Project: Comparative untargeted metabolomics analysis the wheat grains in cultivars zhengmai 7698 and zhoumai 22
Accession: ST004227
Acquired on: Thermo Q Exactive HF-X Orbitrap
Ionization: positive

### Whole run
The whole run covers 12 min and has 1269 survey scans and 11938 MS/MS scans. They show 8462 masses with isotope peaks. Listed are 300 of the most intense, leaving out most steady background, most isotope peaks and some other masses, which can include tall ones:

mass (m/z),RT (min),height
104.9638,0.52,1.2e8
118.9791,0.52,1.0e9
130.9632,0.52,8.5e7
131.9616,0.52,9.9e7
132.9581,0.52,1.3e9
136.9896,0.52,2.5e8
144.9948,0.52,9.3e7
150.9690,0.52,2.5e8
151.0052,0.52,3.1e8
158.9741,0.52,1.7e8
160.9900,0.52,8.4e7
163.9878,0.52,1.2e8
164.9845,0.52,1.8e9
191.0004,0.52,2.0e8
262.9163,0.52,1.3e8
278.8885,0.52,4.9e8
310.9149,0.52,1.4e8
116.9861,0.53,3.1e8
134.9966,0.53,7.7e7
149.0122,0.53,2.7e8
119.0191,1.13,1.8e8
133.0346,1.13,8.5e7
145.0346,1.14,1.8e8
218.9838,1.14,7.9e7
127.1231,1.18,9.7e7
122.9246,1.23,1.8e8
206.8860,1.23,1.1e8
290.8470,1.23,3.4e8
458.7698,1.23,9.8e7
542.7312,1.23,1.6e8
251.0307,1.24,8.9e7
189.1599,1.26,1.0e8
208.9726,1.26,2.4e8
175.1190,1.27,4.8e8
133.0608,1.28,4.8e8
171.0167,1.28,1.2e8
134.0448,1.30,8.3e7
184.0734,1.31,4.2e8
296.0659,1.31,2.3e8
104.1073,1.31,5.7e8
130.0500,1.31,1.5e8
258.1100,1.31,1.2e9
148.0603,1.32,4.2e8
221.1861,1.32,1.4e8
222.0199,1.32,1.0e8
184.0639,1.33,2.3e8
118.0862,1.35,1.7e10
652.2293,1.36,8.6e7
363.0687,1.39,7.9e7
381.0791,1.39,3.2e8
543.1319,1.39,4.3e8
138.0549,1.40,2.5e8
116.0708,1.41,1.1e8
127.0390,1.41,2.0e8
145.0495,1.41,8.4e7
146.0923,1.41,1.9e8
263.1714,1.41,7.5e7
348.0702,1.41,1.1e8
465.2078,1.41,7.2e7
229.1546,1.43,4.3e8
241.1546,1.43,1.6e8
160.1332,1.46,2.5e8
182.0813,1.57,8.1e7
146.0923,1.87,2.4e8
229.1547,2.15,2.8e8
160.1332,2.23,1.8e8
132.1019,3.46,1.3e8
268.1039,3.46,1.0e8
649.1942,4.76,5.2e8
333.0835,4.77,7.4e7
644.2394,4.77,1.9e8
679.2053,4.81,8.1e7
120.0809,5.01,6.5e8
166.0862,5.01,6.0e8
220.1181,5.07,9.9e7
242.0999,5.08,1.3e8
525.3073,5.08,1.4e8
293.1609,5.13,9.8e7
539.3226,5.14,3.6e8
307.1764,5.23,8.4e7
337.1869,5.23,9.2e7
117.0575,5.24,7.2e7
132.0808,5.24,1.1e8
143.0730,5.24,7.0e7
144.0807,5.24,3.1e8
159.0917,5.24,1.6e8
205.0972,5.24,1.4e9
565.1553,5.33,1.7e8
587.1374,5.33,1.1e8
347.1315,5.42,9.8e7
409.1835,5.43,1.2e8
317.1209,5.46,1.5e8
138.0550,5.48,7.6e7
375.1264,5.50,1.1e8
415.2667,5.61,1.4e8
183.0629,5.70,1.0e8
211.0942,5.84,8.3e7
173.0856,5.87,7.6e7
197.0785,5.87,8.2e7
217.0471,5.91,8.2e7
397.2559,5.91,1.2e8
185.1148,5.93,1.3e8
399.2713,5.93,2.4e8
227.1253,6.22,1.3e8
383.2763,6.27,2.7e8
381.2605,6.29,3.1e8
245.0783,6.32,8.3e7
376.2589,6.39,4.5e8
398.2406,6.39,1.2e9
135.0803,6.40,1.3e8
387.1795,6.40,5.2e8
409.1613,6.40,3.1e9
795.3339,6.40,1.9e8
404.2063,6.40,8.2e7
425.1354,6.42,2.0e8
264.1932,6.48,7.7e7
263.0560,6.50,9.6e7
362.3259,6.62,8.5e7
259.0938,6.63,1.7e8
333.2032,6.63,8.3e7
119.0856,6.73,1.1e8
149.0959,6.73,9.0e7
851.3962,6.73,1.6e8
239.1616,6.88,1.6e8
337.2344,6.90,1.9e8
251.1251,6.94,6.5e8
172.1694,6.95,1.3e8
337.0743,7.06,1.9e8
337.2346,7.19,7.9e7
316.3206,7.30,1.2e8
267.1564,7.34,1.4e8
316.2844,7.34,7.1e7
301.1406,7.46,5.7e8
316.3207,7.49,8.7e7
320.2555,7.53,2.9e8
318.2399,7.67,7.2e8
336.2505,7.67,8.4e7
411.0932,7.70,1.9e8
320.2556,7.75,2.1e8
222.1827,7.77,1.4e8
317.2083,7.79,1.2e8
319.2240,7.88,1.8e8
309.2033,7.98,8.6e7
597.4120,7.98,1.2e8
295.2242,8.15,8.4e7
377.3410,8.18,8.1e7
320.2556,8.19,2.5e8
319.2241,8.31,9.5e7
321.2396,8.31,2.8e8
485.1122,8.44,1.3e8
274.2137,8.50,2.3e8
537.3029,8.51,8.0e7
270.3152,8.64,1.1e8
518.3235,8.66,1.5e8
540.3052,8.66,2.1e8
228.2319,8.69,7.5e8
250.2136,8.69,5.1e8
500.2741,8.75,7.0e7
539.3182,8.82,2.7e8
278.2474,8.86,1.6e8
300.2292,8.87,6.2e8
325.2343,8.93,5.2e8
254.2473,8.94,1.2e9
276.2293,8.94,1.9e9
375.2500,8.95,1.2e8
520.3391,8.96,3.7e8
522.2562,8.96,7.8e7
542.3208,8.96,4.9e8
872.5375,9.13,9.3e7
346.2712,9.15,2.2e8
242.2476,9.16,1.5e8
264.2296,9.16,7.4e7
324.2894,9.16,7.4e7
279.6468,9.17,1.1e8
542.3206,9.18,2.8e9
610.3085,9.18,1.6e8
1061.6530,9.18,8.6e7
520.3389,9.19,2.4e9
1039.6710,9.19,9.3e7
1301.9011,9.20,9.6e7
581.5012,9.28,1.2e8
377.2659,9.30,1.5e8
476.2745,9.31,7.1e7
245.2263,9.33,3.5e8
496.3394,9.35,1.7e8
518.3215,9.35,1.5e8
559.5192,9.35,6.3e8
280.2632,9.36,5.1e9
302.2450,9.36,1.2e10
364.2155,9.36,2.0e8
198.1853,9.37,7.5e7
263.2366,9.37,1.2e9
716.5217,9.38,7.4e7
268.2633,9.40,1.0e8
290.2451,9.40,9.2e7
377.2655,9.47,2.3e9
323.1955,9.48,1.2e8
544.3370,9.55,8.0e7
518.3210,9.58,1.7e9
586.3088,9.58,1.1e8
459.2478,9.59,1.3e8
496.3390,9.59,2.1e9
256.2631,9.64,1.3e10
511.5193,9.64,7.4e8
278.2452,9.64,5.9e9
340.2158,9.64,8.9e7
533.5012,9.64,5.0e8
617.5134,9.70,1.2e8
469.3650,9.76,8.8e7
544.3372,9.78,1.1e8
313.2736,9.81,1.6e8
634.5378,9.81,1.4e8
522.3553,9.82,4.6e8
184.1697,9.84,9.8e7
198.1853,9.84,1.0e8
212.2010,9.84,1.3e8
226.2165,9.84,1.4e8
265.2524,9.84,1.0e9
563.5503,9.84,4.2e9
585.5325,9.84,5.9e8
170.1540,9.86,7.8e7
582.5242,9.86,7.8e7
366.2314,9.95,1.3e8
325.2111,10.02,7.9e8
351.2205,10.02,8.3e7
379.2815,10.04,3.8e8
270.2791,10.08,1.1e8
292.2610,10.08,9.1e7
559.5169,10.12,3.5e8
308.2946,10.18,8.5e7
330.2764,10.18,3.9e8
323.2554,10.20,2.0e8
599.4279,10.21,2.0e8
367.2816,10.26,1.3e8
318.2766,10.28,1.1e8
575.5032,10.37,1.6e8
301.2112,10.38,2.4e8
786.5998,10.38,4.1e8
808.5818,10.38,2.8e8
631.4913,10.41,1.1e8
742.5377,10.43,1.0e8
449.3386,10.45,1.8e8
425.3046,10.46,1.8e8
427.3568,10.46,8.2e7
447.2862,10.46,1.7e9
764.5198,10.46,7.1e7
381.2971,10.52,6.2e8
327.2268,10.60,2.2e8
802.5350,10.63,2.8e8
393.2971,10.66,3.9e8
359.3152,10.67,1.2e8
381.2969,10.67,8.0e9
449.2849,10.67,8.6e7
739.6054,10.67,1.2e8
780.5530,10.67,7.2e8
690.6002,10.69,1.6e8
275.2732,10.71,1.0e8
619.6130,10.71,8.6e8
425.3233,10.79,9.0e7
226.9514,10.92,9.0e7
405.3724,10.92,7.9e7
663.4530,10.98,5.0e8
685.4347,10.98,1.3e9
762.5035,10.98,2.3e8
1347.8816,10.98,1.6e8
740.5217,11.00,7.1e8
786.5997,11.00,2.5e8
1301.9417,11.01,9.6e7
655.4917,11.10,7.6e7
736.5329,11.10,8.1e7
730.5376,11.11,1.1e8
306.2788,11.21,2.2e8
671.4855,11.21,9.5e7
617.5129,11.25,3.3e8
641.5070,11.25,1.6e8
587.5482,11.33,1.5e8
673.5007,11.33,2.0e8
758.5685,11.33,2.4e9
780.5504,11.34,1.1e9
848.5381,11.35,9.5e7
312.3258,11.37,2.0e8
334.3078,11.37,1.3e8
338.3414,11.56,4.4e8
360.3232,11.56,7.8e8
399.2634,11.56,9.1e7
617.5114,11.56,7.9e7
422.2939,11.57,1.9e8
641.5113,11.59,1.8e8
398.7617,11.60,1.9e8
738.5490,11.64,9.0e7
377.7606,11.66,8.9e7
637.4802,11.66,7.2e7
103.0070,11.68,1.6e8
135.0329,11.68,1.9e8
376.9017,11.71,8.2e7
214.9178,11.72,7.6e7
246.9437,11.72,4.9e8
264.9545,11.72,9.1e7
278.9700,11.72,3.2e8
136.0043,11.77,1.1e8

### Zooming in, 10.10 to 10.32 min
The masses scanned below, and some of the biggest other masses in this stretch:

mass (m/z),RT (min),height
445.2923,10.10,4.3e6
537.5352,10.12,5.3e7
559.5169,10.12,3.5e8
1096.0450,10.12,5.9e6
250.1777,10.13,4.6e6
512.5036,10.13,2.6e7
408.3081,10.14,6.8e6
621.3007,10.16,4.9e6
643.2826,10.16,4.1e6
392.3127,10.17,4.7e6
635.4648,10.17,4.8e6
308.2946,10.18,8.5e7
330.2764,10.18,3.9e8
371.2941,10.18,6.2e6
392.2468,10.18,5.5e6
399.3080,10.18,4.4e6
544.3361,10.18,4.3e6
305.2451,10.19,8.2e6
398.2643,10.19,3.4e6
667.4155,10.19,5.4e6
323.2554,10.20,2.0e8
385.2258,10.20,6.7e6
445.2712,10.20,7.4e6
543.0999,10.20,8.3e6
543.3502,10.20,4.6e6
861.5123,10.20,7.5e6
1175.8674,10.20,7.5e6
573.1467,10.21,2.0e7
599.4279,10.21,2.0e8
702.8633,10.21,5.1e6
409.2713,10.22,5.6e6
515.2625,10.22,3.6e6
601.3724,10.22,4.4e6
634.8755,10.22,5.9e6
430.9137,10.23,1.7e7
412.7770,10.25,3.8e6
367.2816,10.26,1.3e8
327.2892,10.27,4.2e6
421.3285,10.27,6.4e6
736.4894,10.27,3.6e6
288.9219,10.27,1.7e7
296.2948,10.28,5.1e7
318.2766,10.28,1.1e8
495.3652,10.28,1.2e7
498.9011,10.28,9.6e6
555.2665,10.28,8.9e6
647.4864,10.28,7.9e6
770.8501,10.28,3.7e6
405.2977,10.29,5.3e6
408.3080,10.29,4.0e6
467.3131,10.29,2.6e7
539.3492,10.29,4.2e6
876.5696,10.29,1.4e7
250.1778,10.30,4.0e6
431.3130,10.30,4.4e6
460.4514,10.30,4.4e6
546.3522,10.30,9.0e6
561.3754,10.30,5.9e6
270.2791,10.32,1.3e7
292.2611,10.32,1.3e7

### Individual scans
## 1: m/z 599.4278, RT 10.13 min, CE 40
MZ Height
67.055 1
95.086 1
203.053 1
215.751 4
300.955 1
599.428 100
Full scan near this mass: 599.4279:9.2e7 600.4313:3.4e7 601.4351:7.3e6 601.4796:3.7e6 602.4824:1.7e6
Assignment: Tentative composition C35H60NaO6+.

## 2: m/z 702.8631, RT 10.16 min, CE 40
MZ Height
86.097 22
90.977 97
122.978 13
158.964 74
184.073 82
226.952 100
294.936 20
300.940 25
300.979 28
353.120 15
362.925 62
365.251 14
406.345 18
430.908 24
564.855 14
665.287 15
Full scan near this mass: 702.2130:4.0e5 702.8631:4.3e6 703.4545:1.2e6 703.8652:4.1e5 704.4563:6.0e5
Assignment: Likely salt cluster ion. A better scan would help confirm this. Confidence 0.72.

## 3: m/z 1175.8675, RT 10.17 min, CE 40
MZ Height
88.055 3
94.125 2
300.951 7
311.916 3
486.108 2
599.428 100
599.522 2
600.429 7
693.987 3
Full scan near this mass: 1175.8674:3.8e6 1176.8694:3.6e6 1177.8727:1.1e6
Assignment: Tentative composition C70H120NaO12+. Another ion of the same compound would help confirm this. Much of the strong signal is not assigned to this ion.

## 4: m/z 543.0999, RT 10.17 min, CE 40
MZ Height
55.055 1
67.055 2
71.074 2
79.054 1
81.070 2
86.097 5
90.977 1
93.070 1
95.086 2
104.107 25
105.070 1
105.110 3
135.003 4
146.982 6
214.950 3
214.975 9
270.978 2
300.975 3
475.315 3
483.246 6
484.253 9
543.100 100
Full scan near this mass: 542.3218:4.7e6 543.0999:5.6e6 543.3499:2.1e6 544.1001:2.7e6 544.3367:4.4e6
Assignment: Small ions: 104.107 C5H14NO+, 95.086 C7H11+, 93.070 C7H9+, 86.097 C5H12N+, 81.070 C6H9+, 67.055 C5H7+. Commonly read as 104.107 (choline), 86.097 (leucine or isoleucine immonium), though other structures fit. No formula scored well. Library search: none.

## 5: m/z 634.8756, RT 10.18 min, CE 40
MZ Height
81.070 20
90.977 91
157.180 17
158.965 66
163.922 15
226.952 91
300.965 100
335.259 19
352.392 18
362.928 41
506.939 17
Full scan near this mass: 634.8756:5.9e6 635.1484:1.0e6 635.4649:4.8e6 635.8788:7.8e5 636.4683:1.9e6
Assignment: Likely salt cluster ion. Confidence 0.80. The spectrum may be mixed.

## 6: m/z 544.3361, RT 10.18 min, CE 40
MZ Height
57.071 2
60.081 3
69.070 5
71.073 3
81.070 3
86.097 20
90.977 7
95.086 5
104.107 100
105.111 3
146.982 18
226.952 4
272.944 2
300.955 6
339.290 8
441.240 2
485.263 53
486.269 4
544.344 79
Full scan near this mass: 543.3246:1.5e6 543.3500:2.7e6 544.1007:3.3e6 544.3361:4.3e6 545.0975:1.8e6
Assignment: C26H52NO7P, seen as [M+Na]+: LPC 18:1.
Assigned peaks: 81.070 C6H9+ | 86.097 C5H12N+ | 95.086 C7H11+ | 104.107 C5H14NO+ | 146.982 C2H5NaO4P+ | 441.240 C21H39NaO6P+ | 485.263 C23H43NaO7P+ (loss of C3H9N) | 544.344 C26H52NNaO7P+ precursor

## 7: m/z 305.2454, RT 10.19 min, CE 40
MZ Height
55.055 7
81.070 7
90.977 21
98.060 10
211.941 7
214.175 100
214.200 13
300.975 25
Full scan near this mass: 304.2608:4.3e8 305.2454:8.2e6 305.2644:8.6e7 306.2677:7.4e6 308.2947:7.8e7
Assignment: Small ions: 98.060 C5H8NO+, 81.070 C6H9+, 55.055 C4H7+. No formula scored well. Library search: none. The spectrum may be mixed.

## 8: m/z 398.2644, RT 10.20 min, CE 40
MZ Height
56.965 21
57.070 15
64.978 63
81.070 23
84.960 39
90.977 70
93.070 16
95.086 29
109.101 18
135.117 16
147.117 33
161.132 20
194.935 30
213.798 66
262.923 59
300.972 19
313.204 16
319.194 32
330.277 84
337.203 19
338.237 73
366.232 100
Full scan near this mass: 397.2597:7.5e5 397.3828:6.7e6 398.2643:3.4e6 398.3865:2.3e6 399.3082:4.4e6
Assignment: Small ions: 147.117 C11H15+, 135.117 C10H15+, 109.101 C8H13+, 95.086 C7H11+, 93.070 C7H9+, 81.070 C6H9+, 57.070 C4H9+. No formula scored well. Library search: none. The spectrum may be mixed.

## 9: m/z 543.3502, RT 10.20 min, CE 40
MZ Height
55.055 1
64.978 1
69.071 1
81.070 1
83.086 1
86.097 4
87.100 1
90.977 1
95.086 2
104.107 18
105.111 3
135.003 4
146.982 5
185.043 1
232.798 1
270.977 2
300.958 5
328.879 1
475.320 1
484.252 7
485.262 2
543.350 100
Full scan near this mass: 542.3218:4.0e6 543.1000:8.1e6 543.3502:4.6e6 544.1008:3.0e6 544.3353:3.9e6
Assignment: Small ions: 104.107 C5H14NO+, 95.086 C7H11+, 86.097 C5H12N+, 81.070 C6H9+. Commonly read as 104.107 (choline), 86.097 (leucine or isoleucine immonium), though other structures fit. No formula scored well. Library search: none. The spectrum may be mixed.

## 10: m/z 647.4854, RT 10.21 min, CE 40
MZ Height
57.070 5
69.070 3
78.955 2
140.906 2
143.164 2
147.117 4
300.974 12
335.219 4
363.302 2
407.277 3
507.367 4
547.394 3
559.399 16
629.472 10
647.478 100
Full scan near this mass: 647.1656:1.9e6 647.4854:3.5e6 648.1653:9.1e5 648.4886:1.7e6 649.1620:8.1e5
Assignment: Small ions: 147.117 C11H15+, 69.070 C5H9+, 57.070 C4H9+. No formula scored well. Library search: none.

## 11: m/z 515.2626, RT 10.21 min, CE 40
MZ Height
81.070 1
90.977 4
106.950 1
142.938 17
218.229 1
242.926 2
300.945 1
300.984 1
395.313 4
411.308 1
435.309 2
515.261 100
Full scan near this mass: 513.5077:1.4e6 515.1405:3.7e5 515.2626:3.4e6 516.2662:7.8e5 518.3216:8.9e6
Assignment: Neutral losses: SO3 to 435.309. Small ions: 81.070 C6H9+. No formula scored well. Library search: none.

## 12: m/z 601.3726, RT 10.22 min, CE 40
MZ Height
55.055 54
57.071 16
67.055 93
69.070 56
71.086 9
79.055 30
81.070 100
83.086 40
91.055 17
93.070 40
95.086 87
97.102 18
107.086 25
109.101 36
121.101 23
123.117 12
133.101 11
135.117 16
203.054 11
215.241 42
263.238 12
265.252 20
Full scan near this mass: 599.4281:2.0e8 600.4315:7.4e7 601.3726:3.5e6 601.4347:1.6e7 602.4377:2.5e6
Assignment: Small ions: 135.117 C10H15+, 133.101 C10H13+, 123.117 C9H15+, 121.101 C9H13+, 109.101 C8H13+, 107.086 C8H11+, 97.102 C7H13+, 95.086 C7H11+, 93.070 C7H9+, 91.055 C7H7+, 83.086 C6H11+, 81.070 C6H9+, 79.055 C6H7+, 71.086 C5H11+, 69.070 C5H9+, 67.055 C5H7+, 57.071 C4H9+, 55.055 C4H7+. Commonly read as 91.055 (benzyl or tropylium), though other structures fit. No formula scored well. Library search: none. The spectrum may be mixed.

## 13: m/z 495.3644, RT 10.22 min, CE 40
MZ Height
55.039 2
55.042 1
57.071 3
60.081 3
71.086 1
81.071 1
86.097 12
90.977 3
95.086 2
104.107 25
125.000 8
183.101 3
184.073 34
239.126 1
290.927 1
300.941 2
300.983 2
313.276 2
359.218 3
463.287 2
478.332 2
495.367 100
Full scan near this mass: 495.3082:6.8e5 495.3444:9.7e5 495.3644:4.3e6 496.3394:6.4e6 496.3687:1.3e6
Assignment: Small ions: 104.107 C5H14NO+, 86.097 C5H12N+, 60.081 C3H10N+, 57.071 C4H9+. Commonly read as 104.107 (choline), though other structures fit. No formula scored well. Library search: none.

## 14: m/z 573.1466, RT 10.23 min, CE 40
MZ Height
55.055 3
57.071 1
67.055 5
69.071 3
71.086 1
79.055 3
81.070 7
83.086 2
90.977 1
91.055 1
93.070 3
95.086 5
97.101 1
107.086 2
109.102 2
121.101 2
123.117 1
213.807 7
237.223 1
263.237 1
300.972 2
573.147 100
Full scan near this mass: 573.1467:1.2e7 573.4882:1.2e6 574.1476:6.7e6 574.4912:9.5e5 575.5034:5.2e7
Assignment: Small ions: 123.117 C9H15+, 121.101 C9H13+, 109.102 C8H13+, 107.086 C8H11+, 97.101 C7H13+, 95.086 C7H11+, 93.070 C7H9+, 91.055 C7H7+, 83.086 C6H11+, 81.070 C6H9+, 79.055 C6H7+, 71.086 C5H11+, 69.071 C5H9+, 67.055 C5H7+, 57.071 C4H9+, 55.055 C4H7+. Commonly read as 91.055 (benzyl or tropylium), though other structures fit. No formula scored well. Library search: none.

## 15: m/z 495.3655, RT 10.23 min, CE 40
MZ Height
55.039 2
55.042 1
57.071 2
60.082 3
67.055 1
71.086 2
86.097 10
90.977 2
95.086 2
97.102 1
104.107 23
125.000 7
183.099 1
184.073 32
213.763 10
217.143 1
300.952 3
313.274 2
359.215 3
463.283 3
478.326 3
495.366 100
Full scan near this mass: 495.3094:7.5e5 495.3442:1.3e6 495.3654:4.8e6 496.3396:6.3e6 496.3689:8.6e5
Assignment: Small ions: 104.107 C5H14NO+, 95.086 C7H11+, 86.097 C5H12N+, 71.086 C5H11+, 60.082 C3H10N+, 57.071 C4H9+. Commonly read as 104.107 (choline), though other structures fit. No formula scored well. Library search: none.

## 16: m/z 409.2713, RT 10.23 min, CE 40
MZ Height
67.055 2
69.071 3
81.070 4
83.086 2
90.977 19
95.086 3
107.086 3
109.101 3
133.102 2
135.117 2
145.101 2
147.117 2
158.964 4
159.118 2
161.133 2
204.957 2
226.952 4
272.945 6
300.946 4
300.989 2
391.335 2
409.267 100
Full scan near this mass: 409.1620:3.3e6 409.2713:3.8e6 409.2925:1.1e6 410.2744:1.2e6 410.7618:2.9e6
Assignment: Small ions: 161.133 C12H17+, 159.118 C12H15+, 147.117 C11H15+, 145.101 C11H13+, 135.117 C10H15+, 133.102 C10H13+, 109.101 C8H13+, 107.086 C8H11+, 95.086 C7H11+, 83.086 C6H11+, 81.070 C6H9+, 69.071 C5H9+, 67.055 C5H7+. No formula scored well. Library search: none. The spectrum may be mixed.

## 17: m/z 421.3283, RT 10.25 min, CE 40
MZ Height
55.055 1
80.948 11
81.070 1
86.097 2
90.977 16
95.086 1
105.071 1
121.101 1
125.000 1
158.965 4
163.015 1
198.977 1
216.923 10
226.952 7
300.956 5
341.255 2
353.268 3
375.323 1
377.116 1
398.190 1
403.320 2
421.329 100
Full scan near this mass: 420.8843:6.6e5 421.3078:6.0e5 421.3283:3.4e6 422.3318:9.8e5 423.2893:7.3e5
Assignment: Neutral losses: H2O to 403.320, C5H8 to 353.268. Small ions: 121.101 C9H13+, 105.071 C8H9+, 95.086 C7H11+, 86.097 C5H12N+, 81.070 C6H9+, 55.055 C4H7+. Commonly read as 86.097 (leucine or isoleucine immonium), though other structures fit. No formula scored well. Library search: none.

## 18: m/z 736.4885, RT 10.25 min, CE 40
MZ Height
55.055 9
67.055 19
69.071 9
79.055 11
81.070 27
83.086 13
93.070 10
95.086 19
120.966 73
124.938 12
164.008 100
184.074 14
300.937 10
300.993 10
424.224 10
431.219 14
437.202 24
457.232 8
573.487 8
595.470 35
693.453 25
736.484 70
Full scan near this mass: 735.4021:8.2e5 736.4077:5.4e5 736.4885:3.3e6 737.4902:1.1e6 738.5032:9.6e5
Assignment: Neutral losses: C2H8NO4P to 595.470. Small ions: 95.086 C7H11+, 93.070 C7H9+, 83.086 C6H11+, 81.070 C6H9+, 79.055 C6H7+, 69.071 C5H9+, 67.055 C5H7+, 55.055 C4H7+. No formula scored well. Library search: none.

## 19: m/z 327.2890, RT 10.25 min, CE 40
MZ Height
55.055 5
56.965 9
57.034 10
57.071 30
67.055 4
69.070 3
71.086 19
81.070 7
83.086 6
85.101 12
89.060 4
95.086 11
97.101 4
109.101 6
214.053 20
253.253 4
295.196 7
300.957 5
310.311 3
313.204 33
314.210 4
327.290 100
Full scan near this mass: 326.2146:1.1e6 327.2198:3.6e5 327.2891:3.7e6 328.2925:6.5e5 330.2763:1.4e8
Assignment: Ion formula C20H39O3+; adduct and structure open. Confidence 1.00. Class: Glycerolipids.
Assigned peaks: 55.055 C4H7+ | 57.034 C3H5O+ | 57.071 C4H9+ | 67.055 C5H7+ | 69.070 C5H9+ | 71.086 C5H11+ | 81.070 C6H9+ | 83.086 C6H11+ | 85.101 C6H13+ | 95.086 C7H11+ | 97.101 C7H13+ | 109.101 C8H13+ | 253.253 C17H33O+ (loss of C3H6O2) | 327.290 C20H39O3+ precursor

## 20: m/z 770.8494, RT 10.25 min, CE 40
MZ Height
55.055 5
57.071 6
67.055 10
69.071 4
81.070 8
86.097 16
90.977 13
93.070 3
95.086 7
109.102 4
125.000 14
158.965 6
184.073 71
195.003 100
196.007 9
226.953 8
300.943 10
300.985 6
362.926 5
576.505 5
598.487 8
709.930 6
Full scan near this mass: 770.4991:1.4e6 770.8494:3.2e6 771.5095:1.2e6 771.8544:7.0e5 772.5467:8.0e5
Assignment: Small ions: 95.086 C7H11+, 86.097 C5H12N+, 81.070 C6H9+, 67.055 C5H7+, 57.071 C4H9+. No formula scored well. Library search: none. The spectrum may be mixed.

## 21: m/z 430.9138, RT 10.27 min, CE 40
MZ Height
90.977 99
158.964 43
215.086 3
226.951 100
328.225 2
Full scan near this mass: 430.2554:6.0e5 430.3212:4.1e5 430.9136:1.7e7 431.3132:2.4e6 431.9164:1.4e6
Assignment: Likely salt cluster ion. Confidence 0.80.

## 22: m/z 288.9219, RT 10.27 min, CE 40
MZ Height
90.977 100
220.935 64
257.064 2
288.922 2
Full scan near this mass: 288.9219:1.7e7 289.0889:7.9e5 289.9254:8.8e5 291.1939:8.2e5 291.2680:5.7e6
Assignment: Likely inorganic or metal-containing ion. Confidence 0.80.

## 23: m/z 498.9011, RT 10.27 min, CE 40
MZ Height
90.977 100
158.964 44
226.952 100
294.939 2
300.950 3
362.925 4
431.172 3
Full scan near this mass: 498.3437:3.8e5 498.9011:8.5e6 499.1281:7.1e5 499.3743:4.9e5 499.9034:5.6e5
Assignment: Likely salt cluster ion. Confidence 0.96.

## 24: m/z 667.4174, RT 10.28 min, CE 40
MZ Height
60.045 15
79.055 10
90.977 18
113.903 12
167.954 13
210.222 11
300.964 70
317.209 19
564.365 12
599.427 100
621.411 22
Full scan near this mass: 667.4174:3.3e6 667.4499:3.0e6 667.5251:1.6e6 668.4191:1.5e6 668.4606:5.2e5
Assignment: Small ions: 79.055 C6H7+, 60.045 C2H6NO+. No formula scored well. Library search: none. The spectrum may be mixed.

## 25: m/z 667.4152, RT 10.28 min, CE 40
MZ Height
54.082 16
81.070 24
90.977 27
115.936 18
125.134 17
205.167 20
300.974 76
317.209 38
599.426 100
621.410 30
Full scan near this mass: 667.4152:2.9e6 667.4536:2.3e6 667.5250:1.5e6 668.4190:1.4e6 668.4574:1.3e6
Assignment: Neutral losses: CH2O2 to 621.410. Small ions: 81.070 C6H9+. No formula scored well. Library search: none. The spectrum may be mixed.

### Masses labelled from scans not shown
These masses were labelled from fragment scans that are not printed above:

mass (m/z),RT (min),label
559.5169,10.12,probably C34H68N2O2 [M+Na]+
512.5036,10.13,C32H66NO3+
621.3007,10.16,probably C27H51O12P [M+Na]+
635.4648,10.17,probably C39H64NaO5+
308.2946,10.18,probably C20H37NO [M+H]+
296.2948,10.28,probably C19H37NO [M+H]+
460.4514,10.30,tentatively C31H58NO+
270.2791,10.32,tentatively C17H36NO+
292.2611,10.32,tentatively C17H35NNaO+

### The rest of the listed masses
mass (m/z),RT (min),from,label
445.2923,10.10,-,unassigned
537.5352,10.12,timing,probably [M+H]+ of the molecule that gives 559.5169 (C34H68N2O2)
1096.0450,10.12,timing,probably [2M+Na]+ of the molecule that gives 559.5169 (C34H68N2O2)
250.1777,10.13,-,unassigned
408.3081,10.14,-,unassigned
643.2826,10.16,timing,probably [M+2Na-H]+ of the molecule that gives 621.3007 (C27H51O12P)
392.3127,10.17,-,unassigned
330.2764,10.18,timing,probably [M+Na]+ of the molecule that gives 308.2946 (C20H37NO)
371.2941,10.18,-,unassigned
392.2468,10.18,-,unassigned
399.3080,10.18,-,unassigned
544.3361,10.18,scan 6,"putatively LPC 18:1, C26H52NO7P [M+Na]+"
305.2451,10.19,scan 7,unassigned
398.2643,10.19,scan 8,unassigned
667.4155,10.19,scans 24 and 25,unassigned
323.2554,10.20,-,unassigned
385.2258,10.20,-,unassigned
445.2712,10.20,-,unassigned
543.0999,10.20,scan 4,unassigned
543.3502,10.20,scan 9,unassigned
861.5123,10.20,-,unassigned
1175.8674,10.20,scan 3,tentatively C70H120NaO12+ (the spectrum may be mixed)
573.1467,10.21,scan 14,unassigned
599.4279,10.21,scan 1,tentatively C35H60NaO6+
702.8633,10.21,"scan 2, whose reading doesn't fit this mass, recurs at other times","unassigned (perhaps background, or a peak's tail)"
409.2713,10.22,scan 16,unassigned
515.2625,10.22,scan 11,unassigned
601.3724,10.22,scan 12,unassigned
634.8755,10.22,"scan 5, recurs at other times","probably a salt cluster ion (perhaps background, or a peak's tail)"
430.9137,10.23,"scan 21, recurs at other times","probably a salt cluster ion (perhaps background, or a peak's tail)"
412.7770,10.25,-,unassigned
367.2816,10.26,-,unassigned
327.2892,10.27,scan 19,C20H39O3+
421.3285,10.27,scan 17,unassigned
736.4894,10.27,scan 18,unassigned
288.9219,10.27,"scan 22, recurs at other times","probably an inorganic or metal-containing ion (perhaps background, or a peak's tail)"
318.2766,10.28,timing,probably [M+Na]+ of the molecule that gives 296.2948 (C19H37NO)
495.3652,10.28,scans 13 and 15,unassigned
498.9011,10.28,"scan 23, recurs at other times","probably a salt cluster ion (perhaps background, or a peak's tail)"
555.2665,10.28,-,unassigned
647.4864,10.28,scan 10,unassigned
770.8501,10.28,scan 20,unassigned
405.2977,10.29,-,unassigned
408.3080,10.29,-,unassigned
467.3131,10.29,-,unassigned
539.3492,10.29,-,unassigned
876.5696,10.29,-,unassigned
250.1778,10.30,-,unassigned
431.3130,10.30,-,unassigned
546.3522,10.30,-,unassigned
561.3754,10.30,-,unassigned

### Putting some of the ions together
- At 10.12 min, 3 masses probably come from one molecule, C34H68N2O2: 559.5169 [M+Na]+, 537.5352 [M+H]+ and 1096.0450 [2M+Na]+.
- At 10.16 min, 2 masses probably come from one molecule, C27H51O12P: 621.3007 [M+Na]+ and 643.2826 [M+2Na-H]+.
- At 10.18 min, 2 masses probably come from one molecule, C20H37NO: 308.2946 [M+H]+ and 330.2764 [M+Na]+.
- At 10.28 min, 2 masses probably come from one molecule, C19H37NO: 296.2948 [M+H]+ and 318.2766 [M+Na]+.